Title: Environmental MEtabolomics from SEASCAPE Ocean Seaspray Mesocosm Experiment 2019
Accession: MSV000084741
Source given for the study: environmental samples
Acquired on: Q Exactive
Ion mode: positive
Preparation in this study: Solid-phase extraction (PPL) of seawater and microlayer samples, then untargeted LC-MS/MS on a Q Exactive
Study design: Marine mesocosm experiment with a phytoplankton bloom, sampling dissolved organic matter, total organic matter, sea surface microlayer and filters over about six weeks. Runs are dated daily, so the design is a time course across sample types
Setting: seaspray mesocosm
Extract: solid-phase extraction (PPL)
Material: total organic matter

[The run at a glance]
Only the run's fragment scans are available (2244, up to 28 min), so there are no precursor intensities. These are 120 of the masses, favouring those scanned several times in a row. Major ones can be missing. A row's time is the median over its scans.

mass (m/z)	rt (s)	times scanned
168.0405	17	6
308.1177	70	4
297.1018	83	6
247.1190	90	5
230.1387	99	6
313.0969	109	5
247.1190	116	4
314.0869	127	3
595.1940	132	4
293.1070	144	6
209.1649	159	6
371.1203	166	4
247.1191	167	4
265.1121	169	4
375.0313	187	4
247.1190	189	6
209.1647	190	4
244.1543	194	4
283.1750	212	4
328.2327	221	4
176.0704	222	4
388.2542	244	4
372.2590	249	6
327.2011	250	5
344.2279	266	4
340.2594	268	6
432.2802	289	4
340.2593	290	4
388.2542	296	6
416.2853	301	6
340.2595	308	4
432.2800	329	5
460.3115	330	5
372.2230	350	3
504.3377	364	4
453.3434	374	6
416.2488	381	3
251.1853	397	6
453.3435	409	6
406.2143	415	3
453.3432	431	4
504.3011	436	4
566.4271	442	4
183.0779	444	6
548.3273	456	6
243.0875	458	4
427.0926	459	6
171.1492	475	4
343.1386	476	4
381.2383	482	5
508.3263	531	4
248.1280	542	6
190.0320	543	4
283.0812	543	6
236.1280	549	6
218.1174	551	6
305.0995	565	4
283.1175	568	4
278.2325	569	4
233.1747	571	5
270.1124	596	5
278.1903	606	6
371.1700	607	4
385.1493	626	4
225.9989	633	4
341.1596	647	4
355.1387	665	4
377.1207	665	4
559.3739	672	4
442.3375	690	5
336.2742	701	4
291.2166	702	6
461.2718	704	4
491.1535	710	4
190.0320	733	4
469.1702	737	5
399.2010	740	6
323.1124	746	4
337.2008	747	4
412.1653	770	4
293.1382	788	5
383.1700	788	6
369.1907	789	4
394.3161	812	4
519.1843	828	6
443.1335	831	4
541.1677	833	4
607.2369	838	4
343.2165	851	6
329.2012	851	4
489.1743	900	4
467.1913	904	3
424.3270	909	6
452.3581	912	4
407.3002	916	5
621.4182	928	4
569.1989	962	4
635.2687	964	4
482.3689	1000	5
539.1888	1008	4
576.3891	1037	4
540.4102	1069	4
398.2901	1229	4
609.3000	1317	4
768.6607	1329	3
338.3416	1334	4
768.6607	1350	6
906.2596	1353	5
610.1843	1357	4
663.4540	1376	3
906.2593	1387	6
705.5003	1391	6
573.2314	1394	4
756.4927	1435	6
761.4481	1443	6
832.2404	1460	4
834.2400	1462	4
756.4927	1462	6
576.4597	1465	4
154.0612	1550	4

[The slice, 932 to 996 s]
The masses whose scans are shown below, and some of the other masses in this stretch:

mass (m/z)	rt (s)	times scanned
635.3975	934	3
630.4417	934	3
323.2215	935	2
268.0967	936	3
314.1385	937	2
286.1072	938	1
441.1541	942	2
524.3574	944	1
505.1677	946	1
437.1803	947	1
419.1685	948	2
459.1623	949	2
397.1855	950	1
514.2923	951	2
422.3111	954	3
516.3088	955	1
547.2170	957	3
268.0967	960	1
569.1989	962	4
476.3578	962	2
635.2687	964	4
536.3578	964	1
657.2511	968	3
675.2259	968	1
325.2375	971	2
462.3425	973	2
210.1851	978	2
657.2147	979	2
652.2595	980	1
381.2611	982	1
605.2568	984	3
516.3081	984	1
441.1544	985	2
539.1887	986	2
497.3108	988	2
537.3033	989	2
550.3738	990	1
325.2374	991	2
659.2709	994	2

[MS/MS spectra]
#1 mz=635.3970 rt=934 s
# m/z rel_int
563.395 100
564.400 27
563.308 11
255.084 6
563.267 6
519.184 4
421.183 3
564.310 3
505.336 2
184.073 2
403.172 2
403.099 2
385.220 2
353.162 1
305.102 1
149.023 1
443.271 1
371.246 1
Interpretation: The ion is C30H60NaO12+. This scan alone may not settle the call.

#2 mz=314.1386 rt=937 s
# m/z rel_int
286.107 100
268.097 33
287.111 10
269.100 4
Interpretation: [M+H]+ of C18H19NO4, probably Coumarin 314, CCOC(=O)c1cc2cc3c4c(c2oc1=O)CCCN4CCC3. Estimated probability 0.86. Likely class: Coumarins and derivatives.
Peaks: 268.097: C16H14NO3+ (C2H6O lost); 286.107: C16H16NO4+ (C2H4 lost)
Candidates for C18H19NO4 [M+H]+, with the chance of each: 0.86 Coumarin 314, CCOC(=O)c1cc2cc3c4c(c2oc1=O)CCCN4CCC3; 0.14 other

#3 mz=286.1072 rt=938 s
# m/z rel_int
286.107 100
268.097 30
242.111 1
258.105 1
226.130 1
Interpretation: [M+H]+ of C16H15NO4; best candidate, uncertain: Coumarin 343, O=C(O)c1cc2cc3c4c(c2oc1=O)CCCN4CCC3. Estimated probability 0.56.
Peaks: 268.097: C16H14NO3+ (H2O lost); 286.107: C16H16NO4+ precursor
Candidates for C16H15NO4 [M+H]+, with the chance of each: 0.56 Coumarin 343, O=C(O)c1cc2cc3c4c(c2oc1=O)CCCN4CCC3; 0.44 other

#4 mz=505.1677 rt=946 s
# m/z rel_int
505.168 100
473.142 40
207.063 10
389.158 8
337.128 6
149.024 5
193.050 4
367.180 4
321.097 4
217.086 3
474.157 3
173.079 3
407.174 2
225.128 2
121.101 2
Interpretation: Ion C23H30NaO11+, likely [M+Na]+ of C23H30O11; structure open. Estimated probability 0.84. Likely class: Carboxylic acids and derivatives.
Peaks: 121.101: C9H13+; 149.024: C8H5O3+; 173.079: C6H14NaO4+; 193.050: C10H9O4+; 207.063: C9H12NaO4+; 217.086: C13H13O3+; 225.128: C16H17O+; 321.097: C16H17O7+; 337.128: C17H21O7+; 473.142: C22H26NaO10+ (CH4O lost); 505.168: C23H30NaO11+ precursor

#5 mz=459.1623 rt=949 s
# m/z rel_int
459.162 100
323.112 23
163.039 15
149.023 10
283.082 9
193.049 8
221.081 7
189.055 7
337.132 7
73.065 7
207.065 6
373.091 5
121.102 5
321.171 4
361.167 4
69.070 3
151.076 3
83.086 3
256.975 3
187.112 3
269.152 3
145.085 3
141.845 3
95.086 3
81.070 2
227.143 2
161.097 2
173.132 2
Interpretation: Tentative composition C22H28NaO9+. Estimated probability 0.60.
Peaks: 69.070: C5H9+; 73.065: C4H9O+; 81.070: C6H9+; 83.086: C6H11+; 95.086: C7H11+; 121.102: C9H13+; 145.085: C7H13O3+; 149.023: C8H5O3+; 161.097: C11H13O+; 163.039: C9H7O3+; 173.132: C13H17+; 187.112: C13H15O+; 189.055: C11H9O3+; 193.049: C10H9O4+; 207.065: C11H11O4+; 221.081: C12H13O4+; 227.143: C16H19O+; 323.112: C16H19O7+; 459.162: C22H28NaO9+ precursor

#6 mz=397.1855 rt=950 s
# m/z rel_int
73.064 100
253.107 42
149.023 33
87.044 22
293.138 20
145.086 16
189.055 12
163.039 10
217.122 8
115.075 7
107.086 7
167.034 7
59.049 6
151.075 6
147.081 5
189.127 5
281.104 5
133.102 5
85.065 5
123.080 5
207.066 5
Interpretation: Ion C20H29O8+, likely [M+H]+ of C20H28O8; structure open. Estimated probability 0.76.
Peaks: 59.049: C3H7O+; 73.064: C4H9O+; 85.065: C5H9O+; 87.044: C4H7O2+; 107.086: C8H11+; 115.075: C6H11O2+; 123.080: C8H11O+; 133.102: C10H13+; 145.086: C7H13O3+; 147.081: C10H11O+; 149.023: C8H5O3+; 151.075: C9H11O2+; 163.039: C9H7O3+; 167.034: C8H7O4+; 189.055: C11H9O3+; 189.127: C13H17O+; 207.066: C11H11O4+; 217.122: C14H17O2+; 253.107: C13H17O5+; 293.138: C16H21O5+

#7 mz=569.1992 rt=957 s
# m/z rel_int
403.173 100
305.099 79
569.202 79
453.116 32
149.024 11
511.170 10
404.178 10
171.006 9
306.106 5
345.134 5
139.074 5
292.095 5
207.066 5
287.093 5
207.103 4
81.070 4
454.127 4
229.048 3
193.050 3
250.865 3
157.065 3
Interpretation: No confident match or formula.

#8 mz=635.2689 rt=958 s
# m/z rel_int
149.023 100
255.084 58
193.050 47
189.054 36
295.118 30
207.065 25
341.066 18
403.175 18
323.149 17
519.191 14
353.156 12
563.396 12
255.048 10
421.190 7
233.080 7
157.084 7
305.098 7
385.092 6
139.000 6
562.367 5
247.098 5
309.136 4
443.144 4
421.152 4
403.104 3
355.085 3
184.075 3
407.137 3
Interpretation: Ion C32H43O13+, likely [M+H]+ of C32H42O13; structure open. Another ion of the same compound would help confirm this. Estimated probability 0.76.
Peaks: 149.023: C8H5O3+; 189.054: C11H9O3+; 193.050: C10H9O4+; 207.065: C11H11O4+; 233.080: C13H13O4+; 295.118: C15H19O6+; 323.149: C17H23O6+; 341.066: C18H13O7+; 385.092: C20H17O8+; 403.175: C22H27O7+; 421.190: C15H33O13+

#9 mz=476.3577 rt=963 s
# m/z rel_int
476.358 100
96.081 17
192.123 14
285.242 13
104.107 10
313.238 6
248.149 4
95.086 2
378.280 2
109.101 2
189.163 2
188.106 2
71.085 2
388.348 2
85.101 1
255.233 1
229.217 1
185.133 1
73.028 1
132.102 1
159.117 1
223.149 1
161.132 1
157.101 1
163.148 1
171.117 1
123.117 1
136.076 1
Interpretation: Ranked ion formulas (unconfirmed): C25H50NO7+ 0.70. If C25H50NO7+: assigned ions: 313.238 C18H33O4+, 285.242 C17H33O3+, 248.149 C11H22NO5+, 223.149 C17H19+, 192.123 C8H18NO4+, 189.163 C14H21+, 188.106 C12H14NO+, 185.133 C14H17+, 171.117 C13H15+, 163.148 C12H19+, 161.132 C12H17+, 159.117 C12H15+, 157.101 C12H13+, 123.117 C9H15+, 109.101 C8H13+, 95.086 C7H11+, 85.101 C6H13+, 73.028 C3H5O2+, 71.085 C5H11+.

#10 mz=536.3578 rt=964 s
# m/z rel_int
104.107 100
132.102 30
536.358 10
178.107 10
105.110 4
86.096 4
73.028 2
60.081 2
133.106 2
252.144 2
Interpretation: Ranked ion formulas (unconfirmed): C30H50NO7+ 0.90. Top candidate: [M+H]+ of C30H49NO7. If C30H50NO7+: assigned product ions: 178.107 C7H16NO4+, 132.102 C6H14NO2+, 104.107 C5H14NO+, 86.096 C5H12N+. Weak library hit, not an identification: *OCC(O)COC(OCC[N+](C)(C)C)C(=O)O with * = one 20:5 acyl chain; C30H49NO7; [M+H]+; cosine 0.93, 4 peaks.

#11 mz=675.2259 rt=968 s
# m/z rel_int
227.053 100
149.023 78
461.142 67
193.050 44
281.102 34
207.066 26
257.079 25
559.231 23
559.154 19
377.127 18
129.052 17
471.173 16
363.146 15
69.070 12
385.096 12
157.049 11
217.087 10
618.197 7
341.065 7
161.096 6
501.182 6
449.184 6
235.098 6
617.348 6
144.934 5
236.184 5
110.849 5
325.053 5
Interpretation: Ion C31H40NaO15+, likely [M+Na]+ of C31H40O15; structure open. This scan alone may not settle the call. Estimated probability 0.80.
Peaks: 69.070: C5H9+; 129.052: C4H10NaO3+; 149.023: C8H5O3+; 157.049: C7H9O4+; 161.096: C11H13O+; 193.050: C10H9O4+; 207.066: C11H11O4+; 217.087: C13H13O3+; 227.053: C8H12NaO6+; 257.079: C13H14NaO4+; 281.102: C14H17O6+; 325.053: C12H14NaO9+; 341.065: C18H13O7+; 385.096: C11H22NaO13+; 501.182: C19H33O15+

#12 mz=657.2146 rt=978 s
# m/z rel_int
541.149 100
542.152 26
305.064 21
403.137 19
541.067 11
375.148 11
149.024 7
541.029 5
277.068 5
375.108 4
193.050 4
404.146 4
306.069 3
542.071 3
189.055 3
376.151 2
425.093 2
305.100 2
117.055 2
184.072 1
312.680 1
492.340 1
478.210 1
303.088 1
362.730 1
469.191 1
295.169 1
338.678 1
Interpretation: Tentative composition C31H38NaO14+. This scan alone may not settle the call.

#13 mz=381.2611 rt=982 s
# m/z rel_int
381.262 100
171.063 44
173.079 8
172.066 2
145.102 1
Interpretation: Tentative composition C20H38NaO5+. Estimated probability 0.67.
Peaks: 171.063: C6H12NaO4+; 173.079: C6H14NaO4+; 381.262: C20H38NaO5+ precursor

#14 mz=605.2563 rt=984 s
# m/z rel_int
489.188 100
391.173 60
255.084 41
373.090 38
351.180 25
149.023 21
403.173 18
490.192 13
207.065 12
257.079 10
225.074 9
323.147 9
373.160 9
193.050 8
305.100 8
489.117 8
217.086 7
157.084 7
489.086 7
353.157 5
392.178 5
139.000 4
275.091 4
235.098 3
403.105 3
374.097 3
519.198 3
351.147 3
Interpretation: Tentative composition C29H42NaO12+. Estimated probability 0.64.
Peaks: 139.000: C4H4NaO4+; 149.023: C8H5O3+; 157.084: C6H14NaO3+; 193.050: C10H9O4+; 207.065: C11H11O4+; 217.086: C13H13O3+; 225.074: C9H14NaO5+; 255.084: C10H16NaO6+; 257.079: C13H14NaO4+; 305.100: C14H18NaO6+; 323.147: C15H24NaO6+; 351.180: C19H27O6+; 353.157: C16H26NaO7+; 373.090: C17H18NaO8+; 391.173: C19H28NaO7+; 403.173: C20H28NaO7+

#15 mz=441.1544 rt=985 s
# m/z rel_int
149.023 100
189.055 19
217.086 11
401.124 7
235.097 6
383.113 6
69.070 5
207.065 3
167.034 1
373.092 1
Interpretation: Tentatively pharacine, O=C1OCCCCOC(=O)c2ccc(cc2)C(=O)OCCCCOC(=O)c2ccc1cc2 or a related isomer (C24H24O8, [M+H]+). Estimated probability 0.51. Likely class: Benzene and substituted derivatives.
Peaks: 69.070: C5H9+; 149.023: C8H5O3+; 189.055: C11H9O3+; 217.086: C13H13O3+; 235.097: C13H15O4+; 383.113: C21H19O7+ (C3H6O lost); 401.124: C21H21O8+ (C3H4 lost)

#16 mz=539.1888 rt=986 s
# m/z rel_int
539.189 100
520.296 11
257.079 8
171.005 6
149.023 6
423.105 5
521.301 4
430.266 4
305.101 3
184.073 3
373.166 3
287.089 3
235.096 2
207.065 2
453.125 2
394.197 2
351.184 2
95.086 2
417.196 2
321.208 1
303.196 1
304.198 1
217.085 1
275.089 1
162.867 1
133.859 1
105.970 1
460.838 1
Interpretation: Tentative composition C27H32NaO10+. Estimated probability 0.83.
Peaks: 95.086: C7H11+; 149.023: C8H5O3+; 207.065: C11H11O4+; 235.096: C13H15O4+; 257.079: C13H14NaO4+; 275.089: C13H16NaO5+; 287.089: C14H16NaO5+; 303.196: C19H27O3+; 305.101: C16H17O6+; 394.197: C21H30O7+•; 423.105: C21H20NaO8+; 539.189: C27H32NaO10+ precursor

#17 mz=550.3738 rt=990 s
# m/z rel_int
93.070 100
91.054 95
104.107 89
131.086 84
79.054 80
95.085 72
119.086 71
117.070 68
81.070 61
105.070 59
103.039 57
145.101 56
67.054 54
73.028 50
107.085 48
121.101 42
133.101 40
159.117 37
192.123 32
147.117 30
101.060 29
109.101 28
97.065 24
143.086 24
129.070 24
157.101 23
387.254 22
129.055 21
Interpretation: Tentative composition C31H52NO7+. This scan alone may not settle the call. Estimated probability 0.75.
Peaks: 67.054: C5H7+; 73.028: C3H5O2+; 79.054: C6H7+; 81.070: C6H9+; 91.054: C7H7+; 93.070: C7H9+; 95.085: C7H11+; 97.065: C6H9O+; 101.060: C5H9O2+; 103.039: C4H7O3+; 104.107: C5H14NO+; 105.070: C8H9+; 107.085: C8H11+; 109.101: C8H13+; 117.070: C9H9+; 119.086: C9H11+; 121.101: C9H13+; 129.055: C6H9O3+; 129.070: C10H9+; 131.086: C10H11+; 133.101: C10H13+; 143.086: C11H11+; 145.101: C11H13+; 147.117: C11H15+; 157.101: C12H13+; 159.117: C12H15+; 192.123: C8H18NO4+; 387.254: C24H35O4+

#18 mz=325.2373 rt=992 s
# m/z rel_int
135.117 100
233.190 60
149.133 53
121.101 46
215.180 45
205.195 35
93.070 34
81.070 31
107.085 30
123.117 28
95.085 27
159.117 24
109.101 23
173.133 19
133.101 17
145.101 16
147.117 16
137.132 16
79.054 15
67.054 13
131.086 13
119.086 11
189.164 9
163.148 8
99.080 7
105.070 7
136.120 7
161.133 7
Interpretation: Likely the lipid MG 16:3 (C19H32O4, [M+H]+). Estimated probability 0.88.
Peaks: 67.054: C5H7+; 79.054: C6H7+; 81.070: C6H9+; 93.070: C7H9+; 95.085: C7H11+; 99.080: C6H11O+; 105.070: C8H9+; 107.085: C8H11+; 109.101: C8H13+; 119.086: C9H11+; 121.101: C9H13+; 123.117: C9H15+; 131.086: C10H11+; 133.101: C10H13+; 135.117: C10H15+; 137.132: C10H17+; 145.101: C11H13+; 147.117: C11H15+; 149.133: C11H17+; 159.117: C12H15+; 161.133: C12H17+; 163.148: C12H19+; 173.133: C13H17+; 189.164: C14H21+; 205.195: C15H25+; 215.180: C16H23+; 233.190: C16H25O+ (C3H8O3 lost)

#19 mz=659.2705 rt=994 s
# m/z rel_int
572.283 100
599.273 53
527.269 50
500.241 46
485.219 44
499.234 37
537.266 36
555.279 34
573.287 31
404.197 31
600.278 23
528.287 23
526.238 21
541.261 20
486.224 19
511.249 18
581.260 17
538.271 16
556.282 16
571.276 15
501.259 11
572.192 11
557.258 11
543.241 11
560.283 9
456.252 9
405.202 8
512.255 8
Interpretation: Tentative composition C35H39N4O9+. This scan alone may not settle the call.

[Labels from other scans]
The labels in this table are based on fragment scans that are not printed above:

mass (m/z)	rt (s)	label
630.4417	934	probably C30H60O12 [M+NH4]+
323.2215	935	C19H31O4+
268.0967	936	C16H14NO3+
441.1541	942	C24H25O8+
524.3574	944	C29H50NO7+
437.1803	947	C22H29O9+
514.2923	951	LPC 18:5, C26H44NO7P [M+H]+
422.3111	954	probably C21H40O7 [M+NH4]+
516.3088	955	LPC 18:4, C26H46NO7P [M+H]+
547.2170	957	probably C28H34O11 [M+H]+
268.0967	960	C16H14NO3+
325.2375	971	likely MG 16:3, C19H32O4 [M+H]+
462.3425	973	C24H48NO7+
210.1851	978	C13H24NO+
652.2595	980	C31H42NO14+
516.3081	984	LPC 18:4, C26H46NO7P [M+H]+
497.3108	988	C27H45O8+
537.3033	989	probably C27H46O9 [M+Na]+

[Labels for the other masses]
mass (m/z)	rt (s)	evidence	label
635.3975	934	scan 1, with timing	probably [M+Na]+ of the molecule that gives 630.4417 (C30H60O12)
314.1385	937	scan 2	likely Coumarin 314, C18H19NO4 [M+H]+, usually a lab contaminant
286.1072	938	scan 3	tentatively Coumarin 343, C16H15NO4 [M+H]+, usually a lab contaminant
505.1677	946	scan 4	probably C23H30O11 [M+Na]+
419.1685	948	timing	probably [M+Na]+ of the molecule that gives 397.1855 (C20H28O8)
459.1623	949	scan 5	tentatively C22H28NaO9+
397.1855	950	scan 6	probably C20H28O8 [M+H]+
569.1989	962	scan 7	unknown
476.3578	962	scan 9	unknown
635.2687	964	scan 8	probably C32H42O13 [M+H]+
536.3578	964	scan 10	unknown
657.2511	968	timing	probably [M+Na]+ of the molecule that gives 635.2687 (C32H42O13)
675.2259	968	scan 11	probably C31H40O15 [M+Na]+
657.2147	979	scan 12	tentatively C31H38NaO14+
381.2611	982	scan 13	tentatively C20H38NaO5+
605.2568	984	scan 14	tentatively C29H42NaO12+
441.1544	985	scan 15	tentatively pharacine or an isomer, C24H24O8 [M+H]+, usually a lab contaminant
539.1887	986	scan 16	tentatively C27H32NaO10+
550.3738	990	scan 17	tentatively C31H52NO7+
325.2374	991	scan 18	likely MG 16:3, C19H32O4 [M+H]+
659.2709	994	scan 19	tentatively C35H39N4O9+

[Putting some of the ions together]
- At 934 s, 2 masses probably come from one molecule, C30H60O12: 630.4417 [M+NH4]+ and 635.3975 [M+Na]+.
- At 950 s, 2 masses probably come from one molecule, C20H28O8: 397.1855 [M+H]+ and 419.1685 [M+Na]+.
- At 964 s, 2 masses probably come from one molecule, C32H42O13: 635.2687 [M+H]+ and 657.2511 [M+Na]+.